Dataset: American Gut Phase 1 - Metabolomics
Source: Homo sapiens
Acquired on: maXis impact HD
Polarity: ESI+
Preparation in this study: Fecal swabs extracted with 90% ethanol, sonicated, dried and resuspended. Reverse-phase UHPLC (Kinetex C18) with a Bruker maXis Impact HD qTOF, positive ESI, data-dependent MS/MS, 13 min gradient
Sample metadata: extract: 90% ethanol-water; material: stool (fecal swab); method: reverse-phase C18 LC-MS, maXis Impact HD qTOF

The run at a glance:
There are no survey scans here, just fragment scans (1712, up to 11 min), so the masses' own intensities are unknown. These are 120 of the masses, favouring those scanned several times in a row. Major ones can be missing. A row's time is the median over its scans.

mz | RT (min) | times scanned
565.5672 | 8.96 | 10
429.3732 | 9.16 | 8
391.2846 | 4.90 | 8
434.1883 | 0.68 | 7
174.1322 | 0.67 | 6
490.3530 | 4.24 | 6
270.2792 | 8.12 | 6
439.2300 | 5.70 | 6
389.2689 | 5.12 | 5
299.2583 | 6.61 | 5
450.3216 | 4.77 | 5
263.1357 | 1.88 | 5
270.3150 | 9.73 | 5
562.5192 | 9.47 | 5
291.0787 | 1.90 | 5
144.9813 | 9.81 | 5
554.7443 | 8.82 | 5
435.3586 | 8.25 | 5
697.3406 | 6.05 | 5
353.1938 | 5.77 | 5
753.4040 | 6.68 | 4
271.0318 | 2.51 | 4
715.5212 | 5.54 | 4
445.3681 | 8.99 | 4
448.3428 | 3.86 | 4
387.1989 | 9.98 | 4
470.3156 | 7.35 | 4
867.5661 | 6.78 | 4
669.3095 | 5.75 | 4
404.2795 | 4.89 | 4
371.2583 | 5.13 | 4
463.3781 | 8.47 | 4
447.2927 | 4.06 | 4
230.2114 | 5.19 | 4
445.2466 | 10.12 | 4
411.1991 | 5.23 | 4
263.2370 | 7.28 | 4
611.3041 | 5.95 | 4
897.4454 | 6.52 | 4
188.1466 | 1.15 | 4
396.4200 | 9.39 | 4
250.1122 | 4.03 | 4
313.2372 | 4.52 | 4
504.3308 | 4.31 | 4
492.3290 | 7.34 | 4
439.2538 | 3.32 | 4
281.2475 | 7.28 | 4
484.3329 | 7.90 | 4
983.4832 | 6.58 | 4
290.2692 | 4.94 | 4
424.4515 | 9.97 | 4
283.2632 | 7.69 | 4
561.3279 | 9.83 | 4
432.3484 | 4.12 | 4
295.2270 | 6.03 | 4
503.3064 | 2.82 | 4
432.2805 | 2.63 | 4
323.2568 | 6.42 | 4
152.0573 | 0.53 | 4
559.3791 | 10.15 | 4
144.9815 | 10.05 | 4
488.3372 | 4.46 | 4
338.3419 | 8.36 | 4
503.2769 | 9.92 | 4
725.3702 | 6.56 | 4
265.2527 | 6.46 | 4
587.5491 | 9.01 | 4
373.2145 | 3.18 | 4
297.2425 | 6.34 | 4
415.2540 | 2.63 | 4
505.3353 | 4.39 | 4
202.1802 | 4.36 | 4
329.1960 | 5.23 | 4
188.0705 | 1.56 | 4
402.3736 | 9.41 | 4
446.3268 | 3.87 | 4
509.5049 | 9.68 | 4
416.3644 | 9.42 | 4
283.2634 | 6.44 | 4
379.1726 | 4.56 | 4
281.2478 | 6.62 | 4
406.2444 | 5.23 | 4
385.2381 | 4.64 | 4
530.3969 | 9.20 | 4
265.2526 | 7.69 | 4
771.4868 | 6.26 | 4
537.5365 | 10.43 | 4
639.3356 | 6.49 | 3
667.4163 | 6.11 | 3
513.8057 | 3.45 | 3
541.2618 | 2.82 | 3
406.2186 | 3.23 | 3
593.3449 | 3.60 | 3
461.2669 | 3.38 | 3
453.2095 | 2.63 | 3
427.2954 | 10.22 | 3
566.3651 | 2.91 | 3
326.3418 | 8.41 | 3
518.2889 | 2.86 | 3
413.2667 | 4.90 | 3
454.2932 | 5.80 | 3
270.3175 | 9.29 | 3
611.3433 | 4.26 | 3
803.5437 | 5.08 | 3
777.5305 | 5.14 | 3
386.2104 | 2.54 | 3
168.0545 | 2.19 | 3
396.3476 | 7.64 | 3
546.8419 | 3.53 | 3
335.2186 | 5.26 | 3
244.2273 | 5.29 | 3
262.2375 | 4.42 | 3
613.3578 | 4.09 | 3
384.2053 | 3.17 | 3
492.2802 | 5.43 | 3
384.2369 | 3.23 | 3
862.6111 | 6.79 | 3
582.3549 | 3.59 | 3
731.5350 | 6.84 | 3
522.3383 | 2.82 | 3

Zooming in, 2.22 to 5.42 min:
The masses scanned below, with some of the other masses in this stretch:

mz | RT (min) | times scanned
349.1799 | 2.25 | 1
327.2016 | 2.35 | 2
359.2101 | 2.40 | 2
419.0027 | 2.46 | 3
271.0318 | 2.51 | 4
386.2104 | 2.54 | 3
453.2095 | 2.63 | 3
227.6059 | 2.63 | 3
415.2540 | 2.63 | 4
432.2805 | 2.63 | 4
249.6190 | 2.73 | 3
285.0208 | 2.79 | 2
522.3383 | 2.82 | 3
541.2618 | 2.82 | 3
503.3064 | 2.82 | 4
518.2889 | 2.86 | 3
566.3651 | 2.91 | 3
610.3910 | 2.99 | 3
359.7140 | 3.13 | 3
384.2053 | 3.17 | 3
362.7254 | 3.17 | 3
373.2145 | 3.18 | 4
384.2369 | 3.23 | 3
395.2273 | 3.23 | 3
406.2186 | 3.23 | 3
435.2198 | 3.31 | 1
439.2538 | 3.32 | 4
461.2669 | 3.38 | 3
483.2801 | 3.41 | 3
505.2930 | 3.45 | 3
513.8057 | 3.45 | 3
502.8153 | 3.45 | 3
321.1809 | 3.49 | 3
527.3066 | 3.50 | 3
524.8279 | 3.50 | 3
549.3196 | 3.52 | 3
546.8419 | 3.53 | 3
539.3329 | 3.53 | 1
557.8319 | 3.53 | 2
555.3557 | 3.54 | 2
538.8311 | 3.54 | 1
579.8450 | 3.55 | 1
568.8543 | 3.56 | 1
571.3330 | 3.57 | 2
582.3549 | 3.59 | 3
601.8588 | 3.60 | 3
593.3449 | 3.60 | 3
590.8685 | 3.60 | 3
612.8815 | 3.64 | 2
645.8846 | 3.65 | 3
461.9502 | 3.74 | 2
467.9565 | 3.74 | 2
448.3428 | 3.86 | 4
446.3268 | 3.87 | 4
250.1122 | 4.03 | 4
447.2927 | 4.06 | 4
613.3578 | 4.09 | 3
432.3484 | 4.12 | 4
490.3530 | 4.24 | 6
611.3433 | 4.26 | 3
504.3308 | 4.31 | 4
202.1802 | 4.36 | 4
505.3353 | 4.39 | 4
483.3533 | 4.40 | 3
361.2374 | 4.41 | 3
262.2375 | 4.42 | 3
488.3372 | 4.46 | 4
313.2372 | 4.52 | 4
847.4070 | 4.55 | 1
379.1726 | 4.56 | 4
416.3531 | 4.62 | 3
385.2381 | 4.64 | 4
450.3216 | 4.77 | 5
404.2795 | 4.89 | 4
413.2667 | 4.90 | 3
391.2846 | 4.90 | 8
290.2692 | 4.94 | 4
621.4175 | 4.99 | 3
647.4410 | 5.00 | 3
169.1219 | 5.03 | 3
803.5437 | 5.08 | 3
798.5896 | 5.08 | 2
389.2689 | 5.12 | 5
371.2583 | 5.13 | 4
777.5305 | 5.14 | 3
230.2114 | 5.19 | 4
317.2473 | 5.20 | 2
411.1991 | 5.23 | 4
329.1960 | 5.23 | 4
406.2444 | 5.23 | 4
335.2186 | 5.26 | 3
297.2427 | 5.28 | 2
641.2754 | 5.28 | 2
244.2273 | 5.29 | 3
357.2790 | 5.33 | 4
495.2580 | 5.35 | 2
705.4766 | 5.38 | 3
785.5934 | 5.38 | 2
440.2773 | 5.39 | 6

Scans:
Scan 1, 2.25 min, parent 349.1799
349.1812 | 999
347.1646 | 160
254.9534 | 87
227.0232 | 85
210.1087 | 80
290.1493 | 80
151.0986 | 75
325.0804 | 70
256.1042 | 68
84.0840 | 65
Best ion formula, uncertain: C14H26N3O7+. The selected precursor is its M+1 isotope peak.

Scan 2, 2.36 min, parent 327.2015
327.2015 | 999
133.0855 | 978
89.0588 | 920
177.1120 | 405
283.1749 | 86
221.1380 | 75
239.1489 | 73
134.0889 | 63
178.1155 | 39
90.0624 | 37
heptaethylene glycol, OCCOCCOCCOCCOCCOCCOCCO; C14H30O8, [M+H]+. No standard was run. Confidence 0.96. Class: Organooxygen compounds.
Peaks: 327.2015 C14H31O8+ precursor | 283.1749 C12H27O7+ (C2H4O lost) | 239.1489 C10H23O6+ (*OCCOCCOCCOCCOCCO) | 221.1380 C10H21O5+ (*CCOCCOCCOCCOCCO) | 177.1120 C8H17O4+ (*CCOCCOCCOCCO) | 133.0855 C6H13O3+ (*CCOCCOCCO) | 89.0588 C4H9O2+ (*CCOCCO)
Ranked candidates for C14H30O8 [M+H]+: heptaethylene glycol, OCCOCCOCCOCCOCCOCCOCCO, p=96% | other, p=4%

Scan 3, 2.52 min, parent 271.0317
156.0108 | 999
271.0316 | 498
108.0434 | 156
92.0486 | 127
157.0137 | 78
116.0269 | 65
Putatively sulfamethizole (C9H10N4O2S2, [M+H]+): Cc1nnc(NS(=O)(=O)c2ccc(N)cc2)s1.
Peaks: 271.0316 C9H11N4O2S2+ precursor | 156.0108 C6H6NO2S+ (*S(=O)(=O)c1ccc(N)cc1) | 116.0269 C3H6N3S+ | 108.0434 C6H6NO+ | 92.0486 C6H6N+ (*c1ccc(N)cc1)

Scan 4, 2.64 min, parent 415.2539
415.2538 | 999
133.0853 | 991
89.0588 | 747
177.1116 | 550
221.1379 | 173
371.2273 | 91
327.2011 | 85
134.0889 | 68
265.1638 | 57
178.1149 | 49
Neutral formula C18H38O10 ([M+H]+); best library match Nonaethylene glycol, SMILES OCCOCCOCCOCCOCCOCCOCCOCCOCCO.
Peaks: 415.2538 C18H39O10+ precursor | 371.2273 C16H35O9+ (C2H4O lost) | 327.2011 C14H31O8+ (*OCCOCCOCCOCCOCCOCCOCCO) | 265.1638 C12H25O6+ (*CCOCCOCCOCCOCCOCCO) | 221.1379 C10H21O5+ (*CCOCCOCCOCCOCCO) | 177.1116 C8H17O4+ (*CCOCCOCCOCCO) | 133.0853 C6H13O3+ (*CCOCCOCCO) | 89.0588 C4H9O2+ (*CCOCCO)

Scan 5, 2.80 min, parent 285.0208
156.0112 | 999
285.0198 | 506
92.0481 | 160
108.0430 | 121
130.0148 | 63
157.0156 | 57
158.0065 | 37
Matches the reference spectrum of Sulfachloropyridazine. Formula C10H9ClN4O2S, ion [M+H]+, structure Nc1ccc(S(=O)(=O)Nc2ccc(Cl)nn2)cc1. The spectrum does not separate it from Sulfaclozine (Nc1ccc(S(=O)(=O)Nc2cncc(Cl)n2)cc1).
Peaks: 285.0198 C10H10ClN4O2S+ precursor | 156.0112 C6H6NO2S+ | 92.0481 C6H6N+

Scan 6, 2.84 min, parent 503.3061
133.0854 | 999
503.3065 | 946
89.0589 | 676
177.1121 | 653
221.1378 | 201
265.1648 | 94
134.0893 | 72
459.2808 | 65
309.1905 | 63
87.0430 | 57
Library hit: undecaethylene glycol; C22H46O12; [M+H]+; OCCOCCOCCOCCOCCOCCOCCOCCOCCOCCOCCO.
Peaks: 503.3065 C22H47O12+ precursor | 221.1378 C10H21O5+ (*CCOCCOCCOCCOCCO) | 177.1121 C8H17O4+ (*CCOCCOCCOCCO) | 133.0854 C6H13O3+ (*CCOCCOCCO) | 89.0589 C4H9O2+ (*CCOCCO) | 87.0430 C4H7O2+

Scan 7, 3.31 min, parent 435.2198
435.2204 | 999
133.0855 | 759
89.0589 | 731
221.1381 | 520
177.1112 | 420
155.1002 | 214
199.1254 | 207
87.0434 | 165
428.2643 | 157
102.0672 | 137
The ion is C18H36NaO10+. Another ion of the same compound would help confirm this. Confidence 0.91.
Peaks: 435.2204 C18H36NaO10+ precursor | 221.1381 C10H21O5+ | 177.1112 C8H17O4+ | 133.0855 C6H13O3+ | 89.0589 C4H9O2+ | 87.0434 C4H7O2+

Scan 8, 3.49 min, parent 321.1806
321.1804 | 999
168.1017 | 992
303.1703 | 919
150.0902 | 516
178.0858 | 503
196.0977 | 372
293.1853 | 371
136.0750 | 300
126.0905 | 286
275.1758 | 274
Ion C17H25N2O4+, likely [M+H]+ of C17H24N2O4; structure open. Confidence 0.91.
Peaks: 321.1804 C17H25N2O4+ precursor | 293.1853 C16H25N2O3+ (CO lost) | 178.0858 C10H12NO2+ | 168.1017 C9H14NO2+ | 150.0902 C9H12NO+ | 136.0750 C8H10NO+ | 126.0905 C7H12NO+

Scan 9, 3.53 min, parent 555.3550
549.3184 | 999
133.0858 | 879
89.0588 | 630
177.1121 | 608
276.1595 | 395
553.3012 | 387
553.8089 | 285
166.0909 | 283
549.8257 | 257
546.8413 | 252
Low-mass fragments fit 133.0858 C6H13O3+. Formula: undetermined. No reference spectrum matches.

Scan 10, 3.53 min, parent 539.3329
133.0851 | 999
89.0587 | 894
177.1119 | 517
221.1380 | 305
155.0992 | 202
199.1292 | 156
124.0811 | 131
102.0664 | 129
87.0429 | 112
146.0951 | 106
Best ion formula, uncertain: C28H47N2O8+. Another ion of the same compound would help confirm this. Confidence 0.64.
Peaks: 146.0951 C10H12N+ | 87.0429 C4H7O2+

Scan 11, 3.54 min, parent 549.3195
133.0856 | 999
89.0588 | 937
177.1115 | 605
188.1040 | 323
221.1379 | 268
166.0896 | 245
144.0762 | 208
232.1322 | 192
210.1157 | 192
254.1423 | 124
Low-mass fragments fit 144.0762 C5H10N3O2+, 133.0856 C6H13O3+. Formula: undetermined. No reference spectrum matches.

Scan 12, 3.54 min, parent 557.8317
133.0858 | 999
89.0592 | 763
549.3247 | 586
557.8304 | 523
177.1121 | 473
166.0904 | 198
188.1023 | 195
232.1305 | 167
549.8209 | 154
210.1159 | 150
Low-mass fragments fit 133.0858 C6H13O3+, 89.0592 C4H9O2+. Formula: undetermined. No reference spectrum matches.

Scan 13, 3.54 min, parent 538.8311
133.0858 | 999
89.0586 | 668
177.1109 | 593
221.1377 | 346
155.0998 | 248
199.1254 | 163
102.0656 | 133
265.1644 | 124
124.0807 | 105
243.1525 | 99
Low-mass fragments fit 133.0858 C6H13O3+, 102.0656 C3H8N3O+. Formula: undetermined. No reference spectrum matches.

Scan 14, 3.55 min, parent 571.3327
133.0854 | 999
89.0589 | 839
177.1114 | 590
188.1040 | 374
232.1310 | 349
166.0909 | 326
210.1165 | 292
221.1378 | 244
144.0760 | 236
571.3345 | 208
Best ion formula, uncertain: C26H51O13+. Another ion of the same compound would help confirm this. Confidence 0.80.
Peaks: 571.3345 C26H51O13+ precursor | 221.1378 C10H21O5+ | 177.1114 C8H17O4+ | 133.0854 C6H13O3+ | 89.0589 C4H9O2+

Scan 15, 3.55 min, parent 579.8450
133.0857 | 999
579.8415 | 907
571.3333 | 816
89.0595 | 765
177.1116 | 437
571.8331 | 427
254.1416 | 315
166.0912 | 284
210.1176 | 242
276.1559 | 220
Low-mass fragments fit 133.0857 C6H13O3+, 89.0595 C4H9O2+. Formula: undetermined. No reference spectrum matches.

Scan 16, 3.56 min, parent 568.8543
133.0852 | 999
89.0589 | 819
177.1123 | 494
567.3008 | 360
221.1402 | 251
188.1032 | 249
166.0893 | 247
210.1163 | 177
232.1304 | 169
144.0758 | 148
Low-mass fragments fit 144.0758 C5H10N3O2+, 133.0852 C6H13O3+. Formula: undetermined. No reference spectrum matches.

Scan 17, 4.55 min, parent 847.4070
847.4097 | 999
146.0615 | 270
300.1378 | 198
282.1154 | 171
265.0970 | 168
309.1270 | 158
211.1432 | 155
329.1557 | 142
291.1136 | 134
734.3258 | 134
Best ion formula, uncertain: C42H64NaO16+. This scan alone may not settle the call.

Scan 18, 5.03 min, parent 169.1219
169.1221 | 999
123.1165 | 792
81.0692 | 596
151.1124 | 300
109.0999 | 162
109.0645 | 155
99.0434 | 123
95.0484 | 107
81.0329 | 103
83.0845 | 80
Ion C10H17O2+, likely [M+H]+ of C10H16O2; structure open. Confidence 0.77.
Peaks: 169.1221 C10H17O2+ precursor | 123.1165 C9H15+ (CH2O2 lost) | 109.0999 C8H13+ (C2H4O2 lost) | 109.0645 C7H9O+ (C3H8O lost) | 99.0434 C5H7O2+ (C5H10 lost) | 95.0484 C6H7O+ (C4H10O lost) | 83.0845 C6H11+ (C4H6O2 lost) | 81.0692 C6H9+ (C4H8O2 lost) | 81.0329 C5H5O+ (C5H12O lost)
Ranked candidates for C10H16O2 [M+H]+: Chrysanthemic acid, CC(C)=CC1C(C(=O)O)C1(C)C, p=10% | CC1COC(=O)C2C(C)CCC12, p=7% | other, p=83%

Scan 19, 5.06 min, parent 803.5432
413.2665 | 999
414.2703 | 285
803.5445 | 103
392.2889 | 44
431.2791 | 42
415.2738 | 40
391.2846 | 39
The ion is C48H76NaO8+. Confidence 1.00.
Peaks: 803.5445 C48H76NaO8+ precursor | 413.2665 C26H37O4+

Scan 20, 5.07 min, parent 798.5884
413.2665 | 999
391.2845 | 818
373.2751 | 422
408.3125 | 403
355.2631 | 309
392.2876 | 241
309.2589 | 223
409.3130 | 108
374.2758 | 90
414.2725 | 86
The ion is C48H80NO8+. Another ion of the same compound would help confirm this. Confidence 0.94.
Peaks: 413.2665 C26H37O4+ | 391.2845 C27H37NO+• | 373.2751 C27H35N+•

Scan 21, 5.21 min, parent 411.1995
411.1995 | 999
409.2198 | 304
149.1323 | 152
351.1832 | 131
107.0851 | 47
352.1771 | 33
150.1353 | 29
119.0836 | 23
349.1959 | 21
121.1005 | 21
The ion is C19H32NaO8+. This scan alone may not settle the call.

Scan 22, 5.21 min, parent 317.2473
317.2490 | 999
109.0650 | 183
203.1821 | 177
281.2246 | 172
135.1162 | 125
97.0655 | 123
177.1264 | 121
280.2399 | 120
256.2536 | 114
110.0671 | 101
Mass differences fit 2 H2O to 281.2246. Low-mass fragments fit 135.1162 C10H15+. Formula: undetermined. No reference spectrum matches.

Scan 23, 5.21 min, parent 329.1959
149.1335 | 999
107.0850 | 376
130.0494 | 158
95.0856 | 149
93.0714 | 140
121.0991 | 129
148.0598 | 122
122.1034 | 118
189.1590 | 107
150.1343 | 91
The ion is C17H29O6+. This scan alone may not settle the call.

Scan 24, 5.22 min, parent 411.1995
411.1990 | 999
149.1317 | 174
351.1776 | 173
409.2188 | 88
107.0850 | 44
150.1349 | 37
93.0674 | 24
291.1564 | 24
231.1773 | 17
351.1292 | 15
The ion is C19H32NaO8+. This scan alone may not settle the call.

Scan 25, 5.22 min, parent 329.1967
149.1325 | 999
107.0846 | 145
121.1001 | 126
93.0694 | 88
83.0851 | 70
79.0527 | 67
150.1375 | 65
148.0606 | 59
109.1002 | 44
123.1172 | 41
Ion C17H29O6+, likely [M+H]+ of C17H28O6; structure open. Confidence 0.85. Class: Carboxylic acids and derivatives.
Peaks: 149.1325 C11H17+ | 123.1172 C9H15+ | 121.1001 C9H13+ | 109.1002 C8H13+ | 107.0846 C8H11+ | 93.0694 C7H9+ | 83.0851 C6H11+

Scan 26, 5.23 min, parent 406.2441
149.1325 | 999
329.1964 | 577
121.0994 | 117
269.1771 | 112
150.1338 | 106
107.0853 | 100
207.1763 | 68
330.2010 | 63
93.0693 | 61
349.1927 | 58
Best ion formula, uncertain: C19H36NO8+. This scan alone may not settle the call. Confidence 0.83.
Peaks: 269.1771 C18H23NO+• | 149.1325 C11H17+ | 107.0853 C8H11+ | 93.0693 C7H9+

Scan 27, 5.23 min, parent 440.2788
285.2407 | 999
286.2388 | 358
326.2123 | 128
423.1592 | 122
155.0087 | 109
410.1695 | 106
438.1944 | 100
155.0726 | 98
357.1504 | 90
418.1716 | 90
Formula: undetermined. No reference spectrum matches.

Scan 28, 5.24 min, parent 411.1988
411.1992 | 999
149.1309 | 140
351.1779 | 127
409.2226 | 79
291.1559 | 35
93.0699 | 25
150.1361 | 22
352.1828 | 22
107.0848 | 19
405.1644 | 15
Ion C19H32NaO8+, likely [M+Na]+ of C19H32O8; structure open.

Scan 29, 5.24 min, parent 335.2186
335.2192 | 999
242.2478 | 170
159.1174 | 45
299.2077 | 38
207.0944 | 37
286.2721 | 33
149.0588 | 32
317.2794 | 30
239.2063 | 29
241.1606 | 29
Best ion formula, uncertain: C18H32NaO4+. This scan alone may not settle the call.

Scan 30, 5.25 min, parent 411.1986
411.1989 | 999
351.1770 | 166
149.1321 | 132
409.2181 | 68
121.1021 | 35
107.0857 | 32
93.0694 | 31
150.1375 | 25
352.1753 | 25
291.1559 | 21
Ion C19H32NaO8+, likely [M+Na]+ of C19H32O8; structure open. Confidence 0.96. Class: Carboxylic acids and derivatives.
Peaks: 411.1989 C19H32NaO8+ precursor | 351.1770 C17H28NaO6+ (C2H4O2 lost) | 291.1559 C15H24NaO4+ | 149.1321 C11H17+ | 107.0857 C8H11+ | 93.0694 C7H9+

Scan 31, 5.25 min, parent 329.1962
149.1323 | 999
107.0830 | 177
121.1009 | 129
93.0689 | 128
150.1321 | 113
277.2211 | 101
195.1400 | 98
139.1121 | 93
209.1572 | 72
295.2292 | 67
The ion is C17H29O6+. This scan alone may not settle the call. Confidence 0.91.
Peaks: 149.1323 C11H17+ | 139.1121 C9H15O+ | 121.1009 C9H13+ | 93.0689 C7H9+

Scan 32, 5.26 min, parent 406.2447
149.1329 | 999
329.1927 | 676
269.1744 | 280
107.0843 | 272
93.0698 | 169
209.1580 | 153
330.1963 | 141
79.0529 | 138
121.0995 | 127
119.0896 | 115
Appears at about the same time as scan 28, and together they fit one molecule, C19H32O8, as [M+Na]+ there and [M+NH4]+ here. So this ion is probably C19H36NO8+.
Peaks: 269.1744 C15H25O4+ | 149.1329 C11H17+ | 107.0843 C8H11+ | 93.0698 C7H9+
Ranked candidates for C19H32O8 [M+NH4]+: icariside B5, CC1=CC(=O)CC(C)(C)C1(O)CCC(C)OC1OC(CO)C(O)C(O)C1O, p=6% | Rehmaionoside C, CC(=O)C=CC1(O)C(C)(C)CCCC1(C)OC1OC(CO)C(O)C(O)C1O, p=4% | other, p=90%

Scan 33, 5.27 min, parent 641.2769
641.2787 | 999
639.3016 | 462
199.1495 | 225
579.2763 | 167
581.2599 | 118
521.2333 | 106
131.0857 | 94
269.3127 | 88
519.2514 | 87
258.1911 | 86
Best ion formula, uncertain: C29H46NaO14+. This scan alone may not settle the call.

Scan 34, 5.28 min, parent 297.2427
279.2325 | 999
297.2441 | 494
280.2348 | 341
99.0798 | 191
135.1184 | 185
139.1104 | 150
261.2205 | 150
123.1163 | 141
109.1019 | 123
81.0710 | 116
The ion is C18H33O3+.

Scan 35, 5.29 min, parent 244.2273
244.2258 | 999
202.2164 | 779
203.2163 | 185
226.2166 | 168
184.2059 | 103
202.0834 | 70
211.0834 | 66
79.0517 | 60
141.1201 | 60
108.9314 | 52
Ion C14H30NO2+, likely [M+H]+ of C14H29NO2; structure open. This scan alone may not settle the call. Confidence 0.71.
Peaks: 244.2258 C14H30NO2+ precursor | 226.2166 C14H28NO+ (H2O lost) | 202.2164 C12H28NO+ (C2H2O lost) | 184.2059 C12H26N+ (C2H4O2 lost)

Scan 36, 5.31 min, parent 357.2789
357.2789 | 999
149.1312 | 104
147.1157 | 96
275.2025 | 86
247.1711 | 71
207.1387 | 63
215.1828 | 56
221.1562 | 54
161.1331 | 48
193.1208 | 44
The ion is C24H37O2+.

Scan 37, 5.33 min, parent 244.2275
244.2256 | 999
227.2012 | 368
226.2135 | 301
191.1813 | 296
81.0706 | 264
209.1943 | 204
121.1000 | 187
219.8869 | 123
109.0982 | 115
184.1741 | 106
The ion is C14H30NO2+. This scan alone may not settle the call.

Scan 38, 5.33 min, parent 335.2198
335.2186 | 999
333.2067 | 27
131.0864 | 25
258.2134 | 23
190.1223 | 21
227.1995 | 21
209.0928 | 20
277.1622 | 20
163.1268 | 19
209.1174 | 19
Best ion formula, uncertain: C18H32NaO4+. This scan alone may not settle the call.

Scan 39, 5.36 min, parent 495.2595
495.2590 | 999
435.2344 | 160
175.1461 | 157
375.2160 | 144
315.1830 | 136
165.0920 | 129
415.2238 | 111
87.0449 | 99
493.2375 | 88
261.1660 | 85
Best ion formula, uncertain: C26H39O9+. This scan alone may not settle the call.

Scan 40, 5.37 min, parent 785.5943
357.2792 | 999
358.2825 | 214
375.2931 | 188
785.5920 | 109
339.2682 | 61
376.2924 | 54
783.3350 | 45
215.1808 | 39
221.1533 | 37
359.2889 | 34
The ion is C48H81O8+. This scan alone may not settle the call.

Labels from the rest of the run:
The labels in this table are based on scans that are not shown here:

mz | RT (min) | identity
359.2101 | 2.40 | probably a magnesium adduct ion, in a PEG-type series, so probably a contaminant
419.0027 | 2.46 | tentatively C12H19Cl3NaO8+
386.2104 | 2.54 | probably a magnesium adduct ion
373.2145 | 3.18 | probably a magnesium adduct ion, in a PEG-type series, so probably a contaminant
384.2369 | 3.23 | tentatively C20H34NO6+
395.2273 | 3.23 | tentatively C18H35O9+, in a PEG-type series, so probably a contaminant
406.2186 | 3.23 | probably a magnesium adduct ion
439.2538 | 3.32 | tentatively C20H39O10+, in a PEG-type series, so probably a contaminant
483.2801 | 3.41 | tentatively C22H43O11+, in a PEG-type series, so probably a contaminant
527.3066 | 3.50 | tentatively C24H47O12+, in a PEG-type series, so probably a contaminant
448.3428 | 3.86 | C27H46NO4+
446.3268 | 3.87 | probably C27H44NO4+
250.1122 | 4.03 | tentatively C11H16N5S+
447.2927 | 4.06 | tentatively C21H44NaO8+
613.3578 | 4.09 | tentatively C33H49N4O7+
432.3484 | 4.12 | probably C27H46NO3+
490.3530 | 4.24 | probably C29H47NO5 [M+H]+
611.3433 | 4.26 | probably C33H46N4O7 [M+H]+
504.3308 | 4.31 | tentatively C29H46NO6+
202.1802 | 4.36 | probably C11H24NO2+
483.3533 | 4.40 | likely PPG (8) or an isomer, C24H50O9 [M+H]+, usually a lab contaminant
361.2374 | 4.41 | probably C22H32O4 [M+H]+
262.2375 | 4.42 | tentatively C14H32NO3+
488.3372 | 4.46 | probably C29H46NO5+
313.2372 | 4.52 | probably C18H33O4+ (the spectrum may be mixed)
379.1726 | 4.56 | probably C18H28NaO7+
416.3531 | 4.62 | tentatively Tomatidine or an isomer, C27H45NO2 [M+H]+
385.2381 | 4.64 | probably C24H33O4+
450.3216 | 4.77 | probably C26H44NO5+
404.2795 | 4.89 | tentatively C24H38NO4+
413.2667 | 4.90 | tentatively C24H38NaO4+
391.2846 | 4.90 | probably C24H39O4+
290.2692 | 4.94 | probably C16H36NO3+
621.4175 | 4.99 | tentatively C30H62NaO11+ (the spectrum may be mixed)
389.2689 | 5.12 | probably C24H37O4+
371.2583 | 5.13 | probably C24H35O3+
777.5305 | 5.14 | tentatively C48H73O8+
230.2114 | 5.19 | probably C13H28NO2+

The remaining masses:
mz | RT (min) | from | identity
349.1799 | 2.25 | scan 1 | perhaps an isotope peak of C14H26N3O7+
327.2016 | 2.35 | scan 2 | heptaethylene glycol, C14H30O8 [M+H]+, usually a lab contaminant
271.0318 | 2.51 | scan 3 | putatively sulfamethizole, C9H10N4O2S2 [M+H]+, often an added standard
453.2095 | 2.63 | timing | probably [M+K]+ of the molecule that gives 415.2540 (putatively Nonaethylene glycol), usually a lab contaminant
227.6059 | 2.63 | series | probably an ethoxylated polymer, in a series with steps of C2H4O
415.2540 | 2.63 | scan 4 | putatively Nonaethylene glycol, C18H38O10 [M+H]+, usually a lab contaminant
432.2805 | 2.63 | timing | probably [M+NH4]+ of the molecule that gives 415.2540 (putatively Nonaethylene glycol), usually a lab contaminant
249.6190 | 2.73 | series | probably an ethoxylated polymer, in a series with steps of C2H4O
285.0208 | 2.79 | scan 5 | putatively Sulfachloropyridazine or an isomer, C10H9ClN4O2S [M+H]+, often an added standard
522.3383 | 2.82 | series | probably an ethoxylated polymer, in a series with steps of C2H4O
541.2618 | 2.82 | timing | probably [M+K]+ of the molecule that gives 503.3064 (putatively undecaethylene glycol), usually a lab contaminant
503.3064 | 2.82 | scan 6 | putatively undecaethylene glycol, C22H46O12 [M+H]+, usually a lab contaminant
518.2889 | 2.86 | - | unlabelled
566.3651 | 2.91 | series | probably an ethoxylated polymer, in a series with steps of C2H4O
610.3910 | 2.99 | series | probably an ethoxylated polymer, in a series with steps of C2H4O
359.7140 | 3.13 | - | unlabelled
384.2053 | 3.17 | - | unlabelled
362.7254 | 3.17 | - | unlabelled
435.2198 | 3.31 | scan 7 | probably C18H36NaO10+
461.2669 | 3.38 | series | probably an ethoxylated polymer, in a series with steps of C2H4O
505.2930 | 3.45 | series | probably an ethoxylated polymer, in a series with steps of C2H4O
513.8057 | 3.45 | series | probably an ethoxylated polymer, in a series with steps of C2H4O
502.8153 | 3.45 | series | probably an ethoxylated polymer, in a series with steps of C2H4O
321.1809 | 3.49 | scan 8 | probably C17H24N2O4 [M+H]+
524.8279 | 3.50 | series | probably an ethoxylated polymer, in a series with steps of C2H4O
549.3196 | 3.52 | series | probably an ethoxylated polymer, in a series with steps of C2H4O
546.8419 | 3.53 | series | probably an ethoxylated polymer, in a series with steps of C2H4O
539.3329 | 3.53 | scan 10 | tentatively C28H47N2O8+
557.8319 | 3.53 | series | probably an ethoxylated polymer, in a series with steps of C2H4O
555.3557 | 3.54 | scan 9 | unlabelled
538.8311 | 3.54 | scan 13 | unlabelled
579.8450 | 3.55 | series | probably an ethoxylated polymer, in a series with steps of C2H4O
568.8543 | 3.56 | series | probably an ethoxylated polymer, in a series with steps of C2H4O
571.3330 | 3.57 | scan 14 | tentatively C26H51O13+, in a PEG-type series, so probably a contaminant
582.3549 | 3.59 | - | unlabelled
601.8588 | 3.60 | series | probably an ethoxylated polymer, in a series with steps of C2H4O
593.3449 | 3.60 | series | probably an ethoxylated polymer, in a series with steps of C2H4O
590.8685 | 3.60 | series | probably an ethoxylated polymer, in a series with steps of C2H4O
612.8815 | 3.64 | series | probably an ethoxylated polymer, in a series with steps of C2H4O
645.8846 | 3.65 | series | probably an ethoxylated polymer, in a series with steps of C2H4O
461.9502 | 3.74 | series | probably an ethoxylated polymer, in a series with steps of C2H4O
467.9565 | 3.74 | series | probably an ethoxylated polymer, in a series with steps of C2H4O
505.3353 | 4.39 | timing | probably [M+Na]+ of the molecule that gives 483.3533 (likely PPG (8) or an isomer), usually a lab contaminant
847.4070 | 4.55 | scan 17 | tentatively C42H64NaO16+
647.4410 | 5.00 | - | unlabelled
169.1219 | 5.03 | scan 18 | probably C10H16O2 [M+H]+
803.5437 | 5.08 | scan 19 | C48H76NaO8+
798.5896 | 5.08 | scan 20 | probably C48H80NO8+
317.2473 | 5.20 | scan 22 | unlabelled
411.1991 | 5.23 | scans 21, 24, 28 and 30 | probably C19H32O8 [M+Na]+
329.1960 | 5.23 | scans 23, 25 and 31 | probably C17H28O6 [M+H]+
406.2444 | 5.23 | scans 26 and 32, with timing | probably [M+NH4]+ of the molecule that gives 411.1991 (C19H32O8)
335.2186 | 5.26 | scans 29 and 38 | tentatively C18H32NaO4+
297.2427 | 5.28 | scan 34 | probably C18H33O3+
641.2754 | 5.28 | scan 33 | tentatively C29H46NaO14+
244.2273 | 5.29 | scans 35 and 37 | probably C14H29NO2 [M+H]+
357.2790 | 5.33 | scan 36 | probably C24H37O2+
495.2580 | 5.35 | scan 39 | tentatively C26H39O9+
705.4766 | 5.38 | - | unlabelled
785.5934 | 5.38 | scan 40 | probably C48H81O8+
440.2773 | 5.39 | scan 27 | unlabelled

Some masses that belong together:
- At 2.63 min, 3 masses probably come from one molecule, putatively Nonaethylene glycol (C18H38O10), usually a lab contaminant: 415.2540 [M+H]+, 432.2805 [M+NH4]+ and 453.2095 [M+K]+.
- At 2.82 min, 2 masses probably come from one molecule, putatively undecaethylene glycol (C22H46O12), usually a lab contaminant: 503.3064 [M+H]+ and 541.2618 [M+K]+.
- At 4.40 min, 2 masses probably come from one molecule, likely PPG (8) or an isomer (C24H50O9), usually a lab contaminant: 483.3533 [M+H]+ and 505.3353 [M+Na]+.
- At 5.23 min, 2 masses probably come from one molecule, C19H32O8: 411.1991 [M+Na]+ and 406.2444 [M+NH4]+.